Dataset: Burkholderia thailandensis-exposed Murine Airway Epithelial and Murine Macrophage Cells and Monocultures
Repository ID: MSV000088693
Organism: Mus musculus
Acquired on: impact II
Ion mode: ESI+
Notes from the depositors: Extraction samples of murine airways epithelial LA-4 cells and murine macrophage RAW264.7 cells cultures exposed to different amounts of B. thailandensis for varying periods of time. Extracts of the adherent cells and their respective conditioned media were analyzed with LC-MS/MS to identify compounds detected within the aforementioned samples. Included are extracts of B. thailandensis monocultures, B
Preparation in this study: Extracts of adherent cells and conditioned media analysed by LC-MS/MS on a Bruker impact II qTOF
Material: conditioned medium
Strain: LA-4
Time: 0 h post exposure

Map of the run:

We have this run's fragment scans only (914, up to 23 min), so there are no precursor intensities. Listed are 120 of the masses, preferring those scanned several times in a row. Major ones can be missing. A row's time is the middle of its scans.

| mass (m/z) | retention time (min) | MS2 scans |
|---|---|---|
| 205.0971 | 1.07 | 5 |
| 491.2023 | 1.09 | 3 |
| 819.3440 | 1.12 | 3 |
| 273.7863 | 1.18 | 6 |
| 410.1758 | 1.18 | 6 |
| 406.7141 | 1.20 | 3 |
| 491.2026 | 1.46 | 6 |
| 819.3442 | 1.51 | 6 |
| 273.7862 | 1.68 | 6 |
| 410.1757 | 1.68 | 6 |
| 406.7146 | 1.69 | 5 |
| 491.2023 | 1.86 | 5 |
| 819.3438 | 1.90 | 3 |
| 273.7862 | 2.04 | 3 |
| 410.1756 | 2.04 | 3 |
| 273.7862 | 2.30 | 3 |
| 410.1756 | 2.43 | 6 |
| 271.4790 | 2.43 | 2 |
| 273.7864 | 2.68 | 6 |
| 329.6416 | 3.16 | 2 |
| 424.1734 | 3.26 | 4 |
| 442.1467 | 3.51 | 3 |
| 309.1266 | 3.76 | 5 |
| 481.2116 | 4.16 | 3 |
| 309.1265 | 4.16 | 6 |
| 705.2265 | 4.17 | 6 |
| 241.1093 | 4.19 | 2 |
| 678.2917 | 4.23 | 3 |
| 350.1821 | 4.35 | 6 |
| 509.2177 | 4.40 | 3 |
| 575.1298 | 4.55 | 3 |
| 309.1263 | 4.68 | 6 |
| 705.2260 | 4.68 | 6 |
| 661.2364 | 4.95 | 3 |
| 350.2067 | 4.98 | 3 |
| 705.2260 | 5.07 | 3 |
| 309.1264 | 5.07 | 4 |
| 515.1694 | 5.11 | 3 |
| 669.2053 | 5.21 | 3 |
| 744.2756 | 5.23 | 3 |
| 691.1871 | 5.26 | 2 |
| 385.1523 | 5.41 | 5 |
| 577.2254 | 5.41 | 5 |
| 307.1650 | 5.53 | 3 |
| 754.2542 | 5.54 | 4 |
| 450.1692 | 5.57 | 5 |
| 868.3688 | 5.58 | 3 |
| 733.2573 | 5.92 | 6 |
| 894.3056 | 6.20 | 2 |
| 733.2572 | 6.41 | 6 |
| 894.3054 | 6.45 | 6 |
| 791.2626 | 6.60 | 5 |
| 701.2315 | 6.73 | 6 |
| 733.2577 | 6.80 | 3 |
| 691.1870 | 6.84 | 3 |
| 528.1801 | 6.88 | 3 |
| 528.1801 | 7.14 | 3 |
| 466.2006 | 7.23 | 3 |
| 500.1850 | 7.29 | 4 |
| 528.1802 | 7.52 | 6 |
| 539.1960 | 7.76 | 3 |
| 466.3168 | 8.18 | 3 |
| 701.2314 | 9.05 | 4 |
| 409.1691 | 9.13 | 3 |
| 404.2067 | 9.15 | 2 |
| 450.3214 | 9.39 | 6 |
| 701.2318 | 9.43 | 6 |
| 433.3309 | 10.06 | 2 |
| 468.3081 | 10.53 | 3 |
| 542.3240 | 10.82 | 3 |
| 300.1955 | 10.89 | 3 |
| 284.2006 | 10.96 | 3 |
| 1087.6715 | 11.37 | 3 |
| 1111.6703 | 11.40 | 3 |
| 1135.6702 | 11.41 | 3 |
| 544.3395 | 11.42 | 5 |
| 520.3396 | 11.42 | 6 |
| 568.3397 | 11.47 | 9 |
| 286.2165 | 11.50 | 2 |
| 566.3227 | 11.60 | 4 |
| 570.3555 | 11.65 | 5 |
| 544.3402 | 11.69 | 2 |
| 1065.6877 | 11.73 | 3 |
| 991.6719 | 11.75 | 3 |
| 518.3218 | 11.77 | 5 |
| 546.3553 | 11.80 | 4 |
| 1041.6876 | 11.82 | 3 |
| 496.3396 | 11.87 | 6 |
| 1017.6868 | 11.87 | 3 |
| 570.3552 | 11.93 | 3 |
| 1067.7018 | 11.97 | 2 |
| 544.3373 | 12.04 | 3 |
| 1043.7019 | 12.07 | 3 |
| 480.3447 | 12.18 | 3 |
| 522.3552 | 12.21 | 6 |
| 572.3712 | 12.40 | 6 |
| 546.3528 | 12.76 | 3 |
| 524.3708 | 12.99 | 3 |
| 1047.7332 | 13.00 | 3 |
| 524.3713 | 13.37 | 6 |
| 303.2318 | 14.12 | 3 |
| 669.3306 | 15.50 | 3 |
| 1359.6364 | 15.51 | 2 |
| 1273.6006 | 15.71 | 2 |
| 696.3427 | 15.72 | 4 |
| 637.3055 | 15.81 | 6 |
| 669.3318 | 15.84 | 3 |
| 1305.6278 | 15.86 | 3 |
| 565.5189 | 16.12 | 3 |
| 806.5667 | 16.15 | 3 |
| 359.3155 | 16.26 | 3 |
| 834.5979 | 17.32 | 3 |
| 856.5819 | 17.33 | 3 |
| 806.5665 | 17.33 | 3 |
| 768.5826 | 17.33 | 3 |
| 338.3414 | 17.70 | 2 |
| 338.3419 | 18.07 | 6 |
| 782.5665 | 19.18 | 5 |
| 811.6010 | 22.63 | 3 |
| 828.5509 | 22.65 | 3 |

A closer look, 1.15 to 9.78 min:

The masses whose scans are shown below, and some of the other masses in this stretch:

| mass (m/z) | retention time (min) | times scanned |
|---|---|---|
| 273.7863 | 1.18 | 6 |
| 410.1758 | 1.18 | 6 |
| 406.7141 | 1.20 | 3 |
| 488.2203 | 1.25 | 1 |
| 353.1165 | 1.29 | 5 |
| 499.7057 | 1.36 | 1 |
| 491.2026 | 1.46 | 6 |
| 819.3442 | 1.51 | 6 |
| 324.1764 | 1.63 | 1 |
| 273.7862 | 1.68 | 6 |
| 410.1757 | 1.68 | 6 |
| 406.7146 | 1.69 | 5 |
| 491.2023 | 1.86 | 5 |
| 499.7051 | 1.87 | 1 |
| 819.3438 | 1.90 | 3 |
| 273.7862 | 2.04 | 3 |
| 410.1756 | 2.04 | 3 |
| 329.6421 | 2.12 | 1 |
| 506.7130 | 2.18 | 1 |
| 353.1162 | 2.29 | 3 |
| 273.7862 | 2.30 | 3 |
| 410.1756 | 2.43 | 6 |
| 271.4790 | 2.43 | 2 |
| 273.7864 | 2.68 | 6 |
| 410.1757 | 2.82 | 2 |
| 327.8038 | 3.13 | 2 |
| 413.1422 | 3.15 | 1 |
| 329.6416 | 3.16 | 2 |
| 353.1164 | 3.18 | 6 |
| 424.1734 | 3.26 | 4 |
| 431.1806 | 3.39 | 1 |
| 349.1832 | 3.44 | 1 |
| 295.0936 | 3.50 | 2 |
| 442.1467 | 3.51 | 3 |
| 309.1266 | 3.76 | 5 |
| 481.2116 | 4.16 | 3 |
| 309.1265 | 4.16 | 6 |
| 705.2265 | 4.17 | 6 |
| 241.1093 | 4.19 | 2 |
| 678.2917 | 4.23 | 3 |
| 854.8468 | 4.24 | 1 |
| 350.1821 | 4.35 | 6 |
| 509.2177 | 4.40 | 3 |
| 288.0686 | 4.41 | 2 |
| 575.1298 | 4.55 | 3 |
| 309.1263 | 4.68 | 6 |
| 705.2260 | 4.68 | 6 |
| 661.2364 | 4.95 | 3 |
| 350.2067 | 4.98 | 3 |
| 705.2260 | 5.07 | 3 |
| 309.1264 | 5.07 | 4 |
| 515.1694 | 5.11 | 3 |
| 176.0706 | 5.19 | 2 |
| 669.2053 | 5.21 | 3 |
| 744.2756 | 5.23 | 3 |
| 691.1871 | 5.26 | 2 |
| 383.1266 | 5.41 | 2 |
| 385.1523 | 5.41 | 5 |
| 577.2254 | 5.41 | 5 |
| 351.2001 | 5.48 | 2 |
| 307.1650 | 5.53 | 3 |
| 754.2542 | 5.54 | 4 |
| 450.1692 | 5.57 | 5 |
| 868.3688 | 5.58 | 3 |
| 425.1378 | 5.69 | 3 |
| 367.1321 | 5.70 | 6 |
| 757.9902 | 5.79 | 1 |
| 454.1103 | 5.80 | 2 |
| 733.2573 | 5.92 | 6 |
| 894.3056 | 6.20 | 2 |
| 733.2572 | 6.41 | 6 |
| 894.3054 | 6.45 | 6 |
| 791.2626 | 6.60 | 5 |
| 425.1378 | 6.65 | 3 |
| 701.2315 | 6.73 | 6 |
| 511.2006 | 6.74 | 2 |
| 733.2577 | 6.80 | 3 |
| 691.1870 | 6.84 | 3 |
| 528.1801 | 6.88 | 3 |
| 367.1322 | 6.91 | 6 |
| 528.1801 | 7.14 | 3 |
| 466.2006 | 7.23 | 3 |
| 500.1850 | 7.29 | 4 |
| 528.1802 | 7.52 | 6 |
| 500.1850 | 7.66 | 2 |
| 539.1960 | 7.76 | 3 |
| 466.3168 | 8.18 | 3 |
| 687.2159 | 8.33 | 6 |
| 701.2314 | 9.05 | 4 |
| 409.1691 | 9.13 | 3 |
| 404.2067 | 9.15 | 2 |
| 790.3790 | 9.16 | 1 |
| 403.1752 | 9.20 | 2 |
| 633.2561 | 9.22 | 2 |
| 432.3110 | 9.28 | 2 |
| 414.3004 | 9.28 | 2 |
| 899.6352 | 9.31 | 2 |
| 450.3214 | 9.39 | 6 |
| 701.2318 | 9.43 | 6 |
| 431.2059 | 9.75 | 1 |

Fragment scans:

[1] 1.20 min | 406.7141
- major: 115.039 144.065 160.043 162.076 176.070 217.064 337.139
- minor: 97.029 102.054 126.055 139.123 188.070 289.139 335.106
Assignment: Small ions: 144.065 C6H10NO3+, 139.123 C8H15N2+, 126.055 C6H8NO2+, 115.039 C5H7O3+, 97.029 C5H5O2+.

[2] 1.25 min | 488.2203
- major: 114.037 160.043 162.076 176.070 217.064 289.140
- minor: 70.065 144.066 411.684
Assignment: Small ions: 162.076 C6H12NO4+, 144.066 C6H10NO3+.

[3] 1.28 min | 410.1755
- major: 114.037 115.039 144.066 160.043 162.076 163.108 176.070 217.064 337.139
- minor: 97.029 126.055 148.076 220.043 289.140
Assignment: Probably not a sample metabolite as such: magnesium adduct ion, MgC17H31O8Na+. (p = 0.53)

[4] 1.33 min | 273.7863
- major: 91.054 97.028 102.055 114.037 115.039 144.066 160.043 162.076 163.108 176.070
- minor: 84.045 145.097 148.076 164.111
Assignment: Not annotated.

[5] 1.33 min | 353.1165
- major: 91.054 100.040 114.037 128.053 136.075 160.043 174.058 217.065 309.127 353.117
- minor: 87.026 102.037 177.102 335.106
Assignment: [M+H]+ of C16H20N2O5S, probably Benzylpenicilloic acid, CC1(C)SC(C(NC(=O)Cc2ccccc2)C(=O)O)NC1C(=O)O. (p = 0.70). Likely class: Carboxylic acids and derivatives.
Fragment ions:
  353.117 = C16H21N2O5S+ (precursor)
  335.106 = C16H19N2O4S+ loss of H2O
  309.127 = C15H21N2O3S+ loss of CO2
  217.065 = C8H13N2O3S+ loss of C8H8O2
  177.102 = C10H13N2O+ loss of C6H8O4S
  174.058 = C7H12NO2S+ loss of C9H9NO3
  160.043 = C6H10NO2S+ (*C1NC(C(=O)O)C(C)(C)S1)
  136.075 = C8H10NO+ (*NC(=O)Cc1ccccc1)
  128.053 = C6H10NS+
  114.037 = C5H8NS+
  100.040 = C4H6NO2+
  91.054 = C7H7+ benzyl/tropylium
  87.026 = C4H7S+
Possible structures for C16H20N2O5S [M+H]+ (probability):
  0.70 Benzylpenicilloic acid, CC1(C)SC(C(NC(=O)Cc2ccccc2)C(=O)O)NC1C(=O)O
  0.07 CC1(C)C(C(=O)O)N2C(=O)C(NC(=O)Cc3ccccc3)C2[SH]1O
  0.23 not listed

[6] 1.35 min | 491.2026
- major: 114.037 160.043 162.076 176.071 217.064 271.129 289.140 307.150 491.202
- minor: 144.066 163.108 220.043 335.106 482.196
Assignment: Small ions: 163.108 C6H15N2O3+, 162.076 C6H12NO4+, 144.066 C6H10NO3+.

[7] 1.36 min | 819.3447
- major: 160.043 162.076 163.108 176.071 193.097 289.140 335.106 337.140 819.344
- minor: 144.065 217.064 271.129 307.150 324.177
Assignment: Small ions: 163.108 C6H15N2O3+, 162.076 C6H12NO4+, 144.065 C6H10NO3+.

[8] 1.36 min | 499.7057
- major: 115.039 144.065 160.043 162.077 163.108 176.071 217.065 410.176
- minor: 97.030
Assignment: Small ions: 163.108 C6H15N2O3+, 162.077 C6H12NO4+, 144.065 C6H10NO3+, 115.039 C5H7O3+.

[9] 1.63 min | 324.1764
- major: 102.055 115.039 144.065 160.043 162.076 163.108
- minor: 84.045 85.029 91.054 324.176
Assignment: Ion C12H26N3O7+, likely [M+H]+ of C12H25N3O7; structure open. (p = 0.89). Likely class: Organooxygen compounds.
Fragment ions:
  324.176 = C12H26N3O7+ (precursor)
  163.108 = C6H15N2O3+ loss of C6H11NO4
  162.076 = C6H12NO4+ loss of C6H14N2O3
  144.065 = C6H10NO3+ loss of C6H16N2O4
  115.039 = C5H7O3+
  102.055 = C4H8NO2+
  91.054 = C7H7+
  85.029 = C4H5O2+
  84.045 = C4H6NO+

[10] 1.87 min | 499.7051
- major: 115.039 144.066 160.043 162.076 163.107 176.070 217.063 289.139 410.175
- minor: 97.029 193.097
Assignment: Small ions: 144.066 C6H10NO3+, 115.039 C5H7O3+.

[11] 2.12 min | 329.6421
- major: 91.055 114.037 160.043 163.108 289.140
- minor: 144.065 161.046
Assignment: Small ions: 91.055 C7H7+. Possible markers: 91.055 (benzyl or tropylium).

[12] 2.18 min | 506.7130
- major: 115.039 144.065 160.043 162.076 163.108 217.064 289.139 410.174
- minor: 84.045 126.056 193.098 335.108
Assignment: Small ions: 163.108 C6H15N2O3+, 162.076 C6H12NO4+, 126.056 C6H8NO2+, 115.039 C5H7O3+.

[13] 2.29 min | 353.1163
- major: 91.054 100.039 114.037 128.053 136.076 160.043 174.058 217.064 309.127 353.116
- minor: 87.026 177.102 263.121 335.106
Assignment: [M+H]+ of C16H20N2O5S, probably Benzylpenicilloic acid, CC1(C)SC(C(NC(=O)Cc2ccccc2)C(=O)O)NC1C(=O)O. (p = 0.70). Likely class: Carboxylic acids and derivatives.
Fragment ions:
  353.116 = C16H21N2O5S+ (precursor)
  335.106 = C16H19N2O4S+ loss of H2O
  309.127 = C15H21N2O3S+ loss of CO2
  263.121 = C14H19N2OS+ loss of C2H2O4
  217.064 = C8H13N2O3S+ loss of C8H8O2
  177.102 = C10H13N2O+ loss of C6H8O4S
  174.058 = C7H12NO2S+ loss of C9H9NO3
  160.043 = C6H10NO2S+ (*C1NC(C(=O)O)C(C)(C)S1)
  136.076 = C8H10NO+ (*NC(=O)Cc1ccccc1)
  128.053 = C6H10NS+
  114.037 = C5H8NS+
  100.039 = C4H6NO2+
  91.054 = C7H7+ benzyl/tropylium
  87.026 = C4H7S+
Possible structures for C16H20N2O5S [M+H]+ (probability):
  0.70 Benzylpenicilloic acid, CC1(C)SC(C(NC(=O)Cc2ccccc2)C(=O)O)NC1C(=O)O
  0.07 CC1(C)C(C(=O)O)N2C(=O)C(NC(=O)Cc3ccccc3)C2[SH]1O
  0.23 not listed

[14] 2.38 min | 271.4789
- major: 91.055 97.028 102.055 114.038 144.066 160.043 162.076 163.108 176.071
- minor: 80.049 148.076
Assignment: Unknown.

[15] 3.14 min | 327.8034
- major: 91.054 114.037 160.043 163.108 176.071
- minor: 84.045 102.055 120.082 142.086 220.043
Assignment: Small ions: 102.055 C4H8NO2+, 91.054 C7H7+. Possible markers: 91.054 (benzyl or tropylium).

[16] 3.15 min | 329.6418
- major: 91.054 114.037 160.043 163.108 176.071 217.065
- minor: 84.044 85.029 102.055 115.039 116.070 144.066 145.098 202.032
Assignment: Small ions: 102.055 C4H8NO2+, 91.054 C7H7+, 84.044 C4H6NO+. Possible markers: 91.054 (benzyl or tropylium).

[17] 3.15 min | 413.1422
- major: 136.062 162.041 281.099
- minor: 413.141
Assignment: [M+H]+ of C15H20N6O8, probably N6-Threonylcarbamoyladenosine, CC(O)C(NC(=O)Nc1ncnc2c1ncn2C1OC(CO)C(O)C1O)C(=O)O. (p = 0.76). Likely class: Purine nucleosides.
Fragment ions:
  413.141 = C15H21N6O8+ (precursor)
  281.099 = C10H13N6O4+ (*n1cnc2c(NC(=O)NC(C(=O)O)C(C)O)ncnc21)
  136.062 = C5H6N5+ protonated adenine
Possible structures for C15H20N6O8 [M+H]+ (probability):
  0.76 N6-Threonylcarbamoyladenosine, CC(O)C(NC(=O)Nc1ncnc2c1ncn2C1OC(CO)C(O)C1O)C(=O)O
  0.24 not listed

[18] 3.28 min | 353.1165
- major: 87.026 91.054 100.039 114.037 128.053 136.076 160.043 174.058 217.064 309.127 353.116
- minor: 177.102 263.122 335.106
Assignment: [M+H]+ of C16H20N2O5S, probably Benzylpenicilloic acid, CC1(C)SC(C(NC(=O)Cc2ccccc2)C(=O)O)NC1C(=O)O. (p = 0.70). Likely class: Carboxylic acids and derivatives.
Fragment ions:
  353.116 = C16H21N2O5S+ (precursor)
  335.106 = C16H19N2O4S+ loss of H2O
  309.127 = C15H21N2O3S+ loss of CO2
  263.122 = C14H19N2OS+ loss of C2H2O4
  217.064 = C8H13N2O3S+ loss of C8H8O2
  177.102 = C10H13N2O+ loss of C6H8O4S
  174.058 = C7H12NO2S+ loss of C9H9NO3
  160.043 = C6H10NO2S+ (*C1NC(C(=O)O)C(C)(C)S1)
  136.076 = C8H10NO+ (*NC(=O)Cc1ccccc1)
  128.053 = C6H10NS+
  114.037 = C5H8NS+
  100.039 = C4H6NO2+
  91.054 = C7H7+ benzyl/tropylium
  87.026 = C4H7S+
Possible structures for C16H20N2O5S [M+H]+ (probability):
  0.70 Benzylpenicilloic acid, CC1(C)SC(C(NC(=O)Cc2ccccc2)C(=O)O)NC1C(=O)O
  0.07 CC1(C)C(C(=O)O)N2C(=O)C(NC(=O)Cc3ccccc3)C2[SH]1O
  0.23 not listed

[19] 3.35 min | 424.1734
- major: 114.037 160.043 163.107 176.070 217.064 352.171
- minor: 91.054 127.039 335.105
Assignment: Small ions: 163.107 C6H15N2O3+, 127.039 C6H7O3+.

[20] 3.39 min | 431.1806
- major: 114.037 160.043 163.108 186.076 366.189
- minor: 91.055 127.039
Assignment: Small ions: 163.108 C6H15N2O3+, 127.039 C6H7O3+.

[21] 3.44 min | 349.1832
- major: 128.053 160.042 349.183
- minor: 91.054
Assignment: Best ion formula, uncertain: C14H30NaO8+. This ion alone may not settle the call.

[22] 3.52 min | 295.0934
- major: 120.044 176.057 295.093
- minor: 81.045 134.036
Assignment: Composition C14H11N6O2+; not identified further. (p = 0.97). Likely class: Pteridines and derivatives.
Fragment ions:
  295.093 = C14H11N6O2+ (precursor)
  176.057 = C7H6N5O+ loss of C7H5NO
  120.044 = C7H6NO+ loss of C7H5N5O
  81.045 = C4H5N2+

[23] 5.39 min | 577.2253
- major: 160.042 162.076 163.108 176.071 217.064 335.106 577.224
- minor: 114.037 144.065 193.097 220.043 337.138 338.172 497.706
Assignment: Small ions: 163.108 C6H15N2O3+, 162.076 C6H12NO4+.

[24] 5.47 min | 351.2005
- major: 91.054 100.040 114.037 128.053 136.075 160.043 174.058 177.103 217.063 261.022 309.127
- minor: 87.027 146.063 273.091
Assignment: Small ions: 136.075 C8H10NO+, 100.040 C4H6NO2+, 91.054 C7H7+. Possible markers: 91.054 (benzyl or tropylium).

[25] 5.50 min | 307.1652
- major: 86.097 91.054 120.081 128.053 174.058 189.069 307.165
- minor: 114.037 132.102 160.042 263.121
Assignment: Ion C16H23N2O4+, likely [M+H]+ of C16H22N2O4; structure open. (p = 0.79). Likely class: Carboxylic acids and derivatives.
Fragment ions:
  307.165 = C16H23N2O4+ (precursor)
  189.069 = C15H9+
  132.102 = C6H14NO2+ loss of C10H9NO2
  120.081 = C8H10N+ loss of C8H13NO4
  91.054 = C7H7+
  86.097 = C5H12N+

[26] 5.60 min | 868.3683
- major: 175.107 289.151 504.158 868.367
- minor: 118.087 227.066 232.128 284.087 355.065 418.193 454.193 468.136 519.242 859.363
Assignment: Small ions: 118.087 C5H12NO2+.

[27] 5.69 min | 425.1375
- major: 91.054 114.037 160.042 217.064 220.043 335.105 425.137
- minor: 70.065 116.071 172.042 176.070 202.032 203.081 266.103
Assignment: [M+H]+ of C19H24N2O7S; a weak lead is Furbucillin, CC(C)CC(OC(=O)c1ccco1)C(=O)NC1C(=O)N2C1SC(C)(C)C2C(=O)O or something close to it. A better scan would help confirm this. (p = 0.64).
Fragment ions:
  425.137 = C19H25N2O7S+ (precursor)
  335.105 = C16H19N2O4S+ loss of C3H6O3
  266.103 = C13H16NO5+ loss of C6H9NO2S
  220.043 = C11H10NO2S+
  217.064 = C8H13N2O3S+
  203.081 = C11H11N2O2+
  202.032 = C11H8NOS+
  176.070 = C10H10NO2+
  172.042 = C7H10NO2S+
  160.042 = C6H10NO2S+
  116.071 = C5H10NO2+
  114.037 = C5H8NS+
  91.054 = C7H7+
  70.065 = C4H8N+

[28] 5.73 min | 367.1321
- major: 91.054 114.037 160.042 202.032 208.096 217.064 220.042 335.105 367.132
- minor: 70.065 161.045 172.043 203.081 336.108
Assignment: [M+H]+ of C17H22N2O5S; best candidate, uncertain: COC(=O)C(NC(=O)Cc1ccccc1)C1NC(C(=O)O)C(C)(C)S1. (p = 0.70). Likely class: Carboxylic acids and derivatives.
Fragment ions:
  367.132 = C17H23N2O5S+ (precursor)
  335.105 = C16H19N2O4S+ loss of CH4O
  220.042 = C11H10NO2S+ loss of C6H13NO3
  217.064 = C8H13N2O3S+ loss of C9H10O2
  208.096 = C11H14NO3+ loss of C6H9NO2S
  203.081 = C11H11N2O2+ loss of C6H12O3S
  202.032 = C11H8NOS+ loss of C6H15NO4
  172.043 = C7H10NO2S+ loss of C10H13NO3
  160.042 = C6H10NO2S+
  114.037 = C5H8NS+
  91.054 = C7H7+
  70.065 = C4H8N+
Possible structures for C17H22N2O5S [M+H]+ (probability):
  0.70 COC(=O)C(NC(=O)Cc1ccccc1)C1NC(C(=O)O)C(C)(C)S1
  0.30 not listed

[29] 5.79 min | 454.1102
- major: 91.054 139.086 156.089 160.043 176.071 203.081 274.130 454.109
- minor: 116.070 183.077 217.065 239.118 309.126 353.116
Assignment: Small ions: 116.070 C5H10NO2+, 91.054 C7H7+. Possible markers: 91.054 (benzyl or tropylium).

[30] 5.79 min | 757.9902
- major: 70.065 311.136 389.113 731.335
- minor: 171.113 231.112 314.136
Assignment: Small ions: 171.113 C8H15N2O2+, 70.065 C4H8N+.

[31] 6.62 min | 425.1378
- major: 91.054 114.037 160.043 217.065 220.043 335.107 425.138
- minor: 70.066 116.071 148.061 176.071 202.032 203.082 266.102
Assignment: [M+H]+ of C19H24N2O7S; a weak lead is Furbucillin, CC(C)CC(OC(=O)c1ccco1)C(=O)NC1C(=O)N2C1SC(C)(C)C2C(=O)O or something close to it. A better scan would help confirm this. (p = 0.64).
Fragment ions:
  425.138 = C19H25N2O7S+ (precursor)
  335.107 = C16H19N2O4S+ loss of C3H6O3
  266.102 = C13H16NO5+ loss of C6H9NO2S
  220.043 = C11H10NO2S+
  203.082 = C11H11N2O2+
  202.032 = C11H8NOS+
  176.071 = C10H10NO2+
  160.043 = C6H10NO2S+
  148.061 = C5H10NO4+
  116.071 = C5H10NO2+
  114.037 = C5H8NS+
  91.054 = C7H7+
  70.066 = C4H8N+

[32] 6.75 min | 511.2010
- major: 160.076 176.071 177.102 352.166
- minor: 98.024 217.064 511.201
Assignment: Candidate ion formulas, none certain: C26H31N4O5S+, score 0.35.

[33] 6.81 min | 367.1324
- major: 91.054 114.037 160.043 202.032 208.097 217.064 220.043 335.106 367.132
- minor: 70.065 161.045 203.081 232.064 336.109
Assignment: [M+H]+ of C17H22N2O5S; best candidate, uncertain: COC(=O)C(NC(=O)Cc1ccccc1)C1NC(C(=O)O)C(C)(C)S1. (p = 0.70). Likely class: Carboxylic acids and derivatives.
Fragment ions:
  367.132 = C17H23N2O5S+ (precursor)
  335.106 = C16H19N2O4S+ loss of CH4O
  232.064 = C9H14NO4S+ loss of C8H9NO
  220.043 = C11H10NO2S+ loss of C6H13NO3
  217.064 = C8H13N2O3S+ loss of C9H10O2
  208.097 = C11H14NO3+ loss of C6H9NO2S
  203.081 = C11H11N2O2+ loss of C6H12O3S
  202.032 = C11H8NOS+ loss of C6H15NO4
  160.043 = C6H10NO2S+
  114.037 = C5H8NS+
  91.054 = C7H7+
  70.065 = C4H8N+
Possible structures for C17H22N2O5S [M+H]+ (probability):
  0.70 COC(=O)C(NC(=O)Cc1ccccc1)C1NC(C(=O)O)C(C)(C)S1
  0.30 not listed

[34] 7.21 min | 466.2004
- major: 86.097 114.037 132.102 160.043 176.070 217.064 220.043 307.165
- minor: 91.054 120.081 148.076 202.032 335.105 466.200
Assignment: Ion C22H32N3O6S+, likely [M+H]+ of C22H31N3O6S; structure open. (p = 0.75). Likely class: Carboxylic acids and derivatives.
Fragment ions:
  466.200 = C22H32N3O6S+ (precursor)
  335.105 = C16H19N2O4S+ loss of C6H13NO2
  307.165 = C16H23N2O4+ loss of C6H9NO2S
  220.043 = C11H10NO2S+
  202.032 = C11H8NOS+
  176.070 = C10H10NO2+
  160.043 = C6H10NO2S+
  148.076 = C9H10NO+
  132.102 = C6H14NO2+
  120.081 = C8H10N+
  114.037 = C5H8NS+
  91.054 = C7H7+
  86.097 = C5H12N+
Possible structures for C22H31N3O6S [M+H]+ (probability):
  0.11 CC(C)CC(NC(=O)C(NC(=O)Cc1ccccc1)C1NC(C(=O)O)C(C)(C)S1)C(=O)O (in silico)
  0.04 CC1(C)SC(C(NC(=O)Cc2ccccc2)C(=O)NCCCCCC(=O)O)NC1C(=O)O
  0.03 CCC(C)C(NC(=O)C(NC(=O)Cc1ccccc1)C1NC(C(=O)O)C(C)(C)S1)C(=O)O (in silico)
  0.82 not listed

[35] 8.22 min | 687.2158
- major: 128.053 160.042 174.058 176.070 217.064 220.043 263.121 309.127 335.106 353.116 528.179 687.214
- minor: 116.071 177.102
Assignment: [M+H]+ of C32H38N4O9S2; a weak lead is CC1(C)SC(C(NC(=O)Cc2ccccc2)C(=O)N2C(C(NC(=O)Cc3ccccc3)C(=O)O)SC(C)(C)C2C(=O)O)NC1C(=O)O or something close to it. (p = 0.50).
Fragment ions:
  687.214 = C32H39N4O9S2+ (precursor)
  309.127 = C15H21N2O3S+
  263.121 = C14H19N2OS+
  220.043 = C11H10NO2S+
  217.064 = C8H13N2O3S+
  177.102 = C10H13N2O+
  176.070 = C10H10NO2+
  174.058 = C7H12NO2S+
  160.042 = C6H10NO2S+
  128.053 = C6H10NS+
  116.071 = C5H10NO2+

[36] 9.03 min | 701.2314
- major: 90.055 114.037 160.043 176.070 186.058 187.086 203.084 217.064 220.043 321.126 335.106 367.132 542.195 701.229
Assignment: Best ion formula, uncertain: C33H41N4O9S2+. (p = 0.57).
Fragment ions:
  701.229 = C33H41N4O9S2+ (precursor)
  542.195 = C31H32N3O2S2+
  367.132 = C23H17N3O2+•
  220.043 = C11H10NO2S+
  187.086 = C11H11N2O+
  186.058 = C8H12NO2S+
  176.070 = C10H10NO2+
  160.043 = C6H10NO2S+
  114.037 = C5H8NS+
  90.055 = C3H8NO2+

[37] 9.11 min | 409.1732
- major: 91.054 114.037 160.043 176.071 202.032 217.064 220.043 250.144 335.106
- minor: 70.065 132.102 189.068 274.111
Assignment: Small ions: 132.102 C6H14NO2+, 91.054 C7H7+, 70.065 C4H8N+. Possible markers: 91.054 (benzyl or tropylium).

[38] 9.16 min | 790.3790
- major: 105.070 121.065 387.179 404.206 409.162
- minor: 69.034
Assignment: Best ion formula, uncertain: C44H56NO12+. This ion alone may not settle the call.

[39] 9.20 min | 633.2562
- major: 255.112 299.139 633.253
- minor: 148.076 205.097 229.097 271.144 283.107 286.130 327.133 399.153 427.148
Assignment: Best ion formula, uncertain: C33H37N4O9+. (p = 0.66).
Fragment ions:
  633.253 = C33H37N4O9+ (precursor)
  299.139 = C17H19N2O3+
  286.130 = C13H20NO6+
  283.107 = C16H15N2O3+
  271.144 = C16H19N2O2+
  255.112 = C15H15N2O2+
  229.097 = C13H13N2O2+
  205.097 = C11H13N2O2+

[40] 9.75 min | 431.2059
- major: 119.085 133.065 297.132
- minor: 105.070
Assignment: Best ion formula, uncertain: C24H31O7+. (p = 0.83).
Fragment ions:
  133.065 = C9H9O+
  119.085 = C9H11+
  105.070 = C8H9+

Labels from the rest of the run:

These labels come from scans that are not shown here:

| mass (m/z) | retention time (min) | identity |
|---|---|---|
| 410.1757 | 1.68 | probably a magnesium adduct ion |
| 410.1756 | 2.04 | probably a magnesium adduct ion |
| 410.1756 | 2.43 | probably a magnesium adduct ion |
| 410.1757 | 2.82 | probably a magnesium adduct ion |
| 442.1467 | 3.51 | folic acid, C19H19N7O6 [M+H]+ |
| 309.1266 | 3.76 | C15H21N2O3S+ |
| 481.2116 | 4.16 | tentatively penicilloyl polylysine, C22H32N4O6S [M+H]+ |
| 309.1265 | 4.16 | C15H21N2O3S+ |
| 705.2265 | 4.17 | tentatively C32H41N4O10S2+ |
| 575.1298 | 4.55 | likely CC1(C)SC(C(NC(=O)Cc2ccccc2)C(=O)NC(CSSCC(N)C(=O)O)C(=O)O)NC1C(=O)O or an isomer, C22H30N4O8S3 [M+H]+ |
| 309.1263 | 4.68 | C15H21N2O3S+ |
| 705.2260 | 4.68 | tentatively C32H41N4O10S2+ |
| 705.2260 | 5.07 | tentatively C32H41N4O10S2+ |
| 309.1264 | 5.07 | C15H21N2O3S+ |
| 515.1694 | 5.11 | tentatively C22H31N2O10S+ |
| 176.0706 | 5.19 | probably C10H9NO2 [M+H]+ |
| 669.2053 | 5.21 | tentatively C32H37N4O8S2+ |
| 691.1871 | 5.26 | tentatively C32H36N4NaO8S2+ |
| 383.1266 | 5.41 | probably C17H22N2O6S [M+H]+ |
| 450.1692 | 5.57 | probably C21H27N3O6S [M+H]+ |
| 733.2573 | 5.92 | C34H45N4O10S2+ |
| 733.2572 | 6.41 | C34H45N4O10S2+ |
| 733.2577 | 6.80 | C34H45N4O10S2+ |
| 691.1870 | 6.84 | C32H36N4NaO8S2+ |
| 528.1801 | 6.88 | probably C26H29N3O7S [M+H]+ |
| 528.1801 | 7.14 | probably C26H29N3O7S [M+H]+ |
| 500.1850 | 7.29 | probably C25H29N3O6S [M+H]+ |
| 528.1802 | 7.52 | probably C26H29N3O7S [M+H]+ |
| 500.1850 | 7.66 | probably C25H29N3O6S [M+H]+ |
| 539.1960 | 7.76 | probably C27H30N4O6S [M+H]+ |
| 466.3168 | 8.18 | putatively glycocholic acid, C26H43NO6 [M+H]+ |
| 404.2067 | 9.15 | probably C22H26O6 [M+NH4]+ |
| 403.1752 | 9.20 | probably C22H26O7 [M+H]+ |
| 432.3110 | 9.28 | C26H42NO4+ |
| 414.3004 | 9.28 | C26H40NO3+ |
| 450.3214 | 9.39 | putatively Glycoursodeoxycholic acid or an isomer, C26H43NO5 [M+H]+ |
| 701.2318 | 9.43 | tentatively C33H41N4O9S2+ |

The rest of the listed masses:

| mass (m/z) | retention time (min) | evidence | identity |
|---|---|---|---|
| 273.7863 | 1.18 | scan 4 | unassigned |
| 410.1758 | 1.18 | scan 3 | probably a magnesium adduct ion |
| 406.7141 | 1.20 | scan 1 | unassigned |
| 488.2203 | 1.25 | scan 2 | unassigned |
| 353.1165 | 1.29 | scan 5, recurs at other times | likely Benzylpenicilloic acid, C16H20N2O5S [M+H]+ (perhaps background, or a peak's tail) |
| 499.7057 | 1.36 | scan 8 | unassigned |
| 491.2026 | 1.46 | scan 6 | unassigned |
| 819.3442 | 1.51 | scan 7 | unassigned |
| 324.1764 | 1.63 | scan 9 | probably C12H25N3O7 [M+H]+ |
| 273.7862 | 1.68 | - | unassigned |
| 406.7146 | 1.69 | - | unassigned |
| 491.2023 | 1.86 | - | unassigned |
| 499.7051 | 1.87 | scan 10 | unassigned |
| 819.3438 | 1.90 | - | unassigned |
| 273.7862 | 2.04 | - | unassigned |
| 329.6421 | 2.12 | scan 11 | unassigned |
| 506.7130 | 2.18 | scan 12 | unassigned |
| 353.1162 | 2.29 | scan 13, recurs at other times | likely Benzylpenicilloic acid, C16H20N2O5S [M+H]+ (perhaps background, or a peak's tail) |
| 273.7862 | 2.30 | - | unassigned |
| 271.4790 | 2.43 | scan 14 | unassigned |
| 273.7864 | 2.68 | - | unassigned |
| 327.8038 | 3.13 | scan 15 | unassigned |
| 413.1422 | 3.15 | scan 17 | likely N6-Threonylcarbamoyladenosine, C15H20N6O8 [M+H]+ |
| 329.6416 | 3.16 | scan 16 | unassigned |
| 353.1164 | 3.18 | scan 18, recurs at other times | likely Benzylpenicilloic acid, C16H20N2O5S [M+H]+ (perhaps background, or a peak's tail) |
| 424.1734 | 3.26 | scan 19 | unassigned |
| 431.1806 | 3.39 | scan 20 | unassigned |
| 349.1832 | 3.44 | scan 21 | tentatively C14H30NaO8+ |
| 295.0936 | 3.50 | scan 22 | C14H11N6O2+ |
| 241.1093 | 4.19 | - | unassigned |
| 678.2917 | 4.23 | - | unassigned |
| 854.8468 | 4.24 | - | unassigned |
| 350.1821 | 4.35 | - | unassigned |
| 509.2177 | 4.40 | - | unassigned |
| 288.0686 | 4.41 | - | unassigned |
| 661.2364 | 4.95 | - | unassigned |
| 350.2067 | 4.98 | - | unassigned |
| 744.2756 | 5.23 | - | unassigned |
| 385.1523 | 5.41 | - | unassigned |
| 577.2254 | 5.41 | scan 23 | unassigned |
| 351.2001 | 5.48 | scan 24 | unassigned |
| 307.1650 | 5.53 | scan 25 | probably C16H22N2O4 [M+H]+ |
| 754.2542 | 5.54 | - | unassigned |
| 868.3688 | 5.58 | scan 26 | unassigned |
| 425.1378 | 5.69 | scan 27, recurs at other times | tentatively Furbucillin or an isomer, C19H24N2O7S [M+H]+ (perhaps background, or a peak's tail) |
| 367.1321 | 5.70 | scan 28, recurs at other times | tentatively COC(=O)C(NC(=O)Cc1ccccc1)C1NC(C(=O)O)C(C)(C)S1, C17H22N2O5S [M+H]+ (perhaps background, or a peak's tail) |
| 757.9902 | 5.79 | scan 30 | unassigned |
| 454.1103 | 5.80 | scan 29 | unassigned |
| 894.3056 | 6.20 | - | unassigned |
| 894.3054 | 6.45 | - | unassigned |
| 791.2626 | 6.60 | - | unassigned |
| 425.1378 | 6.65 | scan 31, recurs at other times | tentatively Furbucillin or an isomer, C19H24N2O7S [M+H]+ (perhaps background, or a peak's tail) |
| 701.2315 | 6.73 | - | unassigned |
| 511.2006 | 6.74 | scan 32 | unassigned |
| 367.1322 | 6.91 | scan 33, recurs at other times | tentatively COC(=O)C(NC(=O)Cc1ccccc1)C1NC(C(=O)O)C(C)(C)S1, C17H22N2O5S [M+H]+ (perhaps background, or a peak's tail) |
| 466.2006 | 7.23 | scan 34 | probably C22H31N3O6S [M+H]+ |
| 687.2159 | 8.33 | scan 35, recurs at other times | tentatively CC1(C)SC(C(NC(=O)Cc2ccccc2)C(=O)N2C(C(NC(=O)Cc3ccccc3)C(=O)O)SC(C)(C)C2C(=O)O)NC1C(=O)O or an isomer, C32H38N4O9S2 [M+H]+ (perhaps background, or a peak's tail) |
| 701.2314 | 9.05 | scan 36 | tentatively C33H41N4O9S2+ |
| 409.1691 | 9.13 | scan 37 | unassigned |
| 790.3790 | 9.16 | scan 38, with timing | probably [2M+NH4]+ of the molecule that gives 404.2067 (C22H26O6) |
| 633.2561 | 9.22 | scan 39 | tentatively C33H37N4O9+ |
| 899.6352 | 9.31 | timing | probably [2M+H]+ of the molecule that gives 450.3214 (putatively Glycoursodeoxycholic acid or an isomer) |
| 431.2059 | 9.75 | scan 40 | tentatively C24H31O7+ |

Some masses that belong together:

- At 9.15 min, 2 masses probably come from one molecule, C22H26O6: 404.2067 [M+NH4]+ and 790.3790 [2M+NH4]+.
- At 9.39 min, 2 masses probably come from one molecule, putatively Glycoursodeoxycholic acid or an isomer (C26H43NO5): 450.3214 [M+H]+ and 899.6352 [2M+H]+.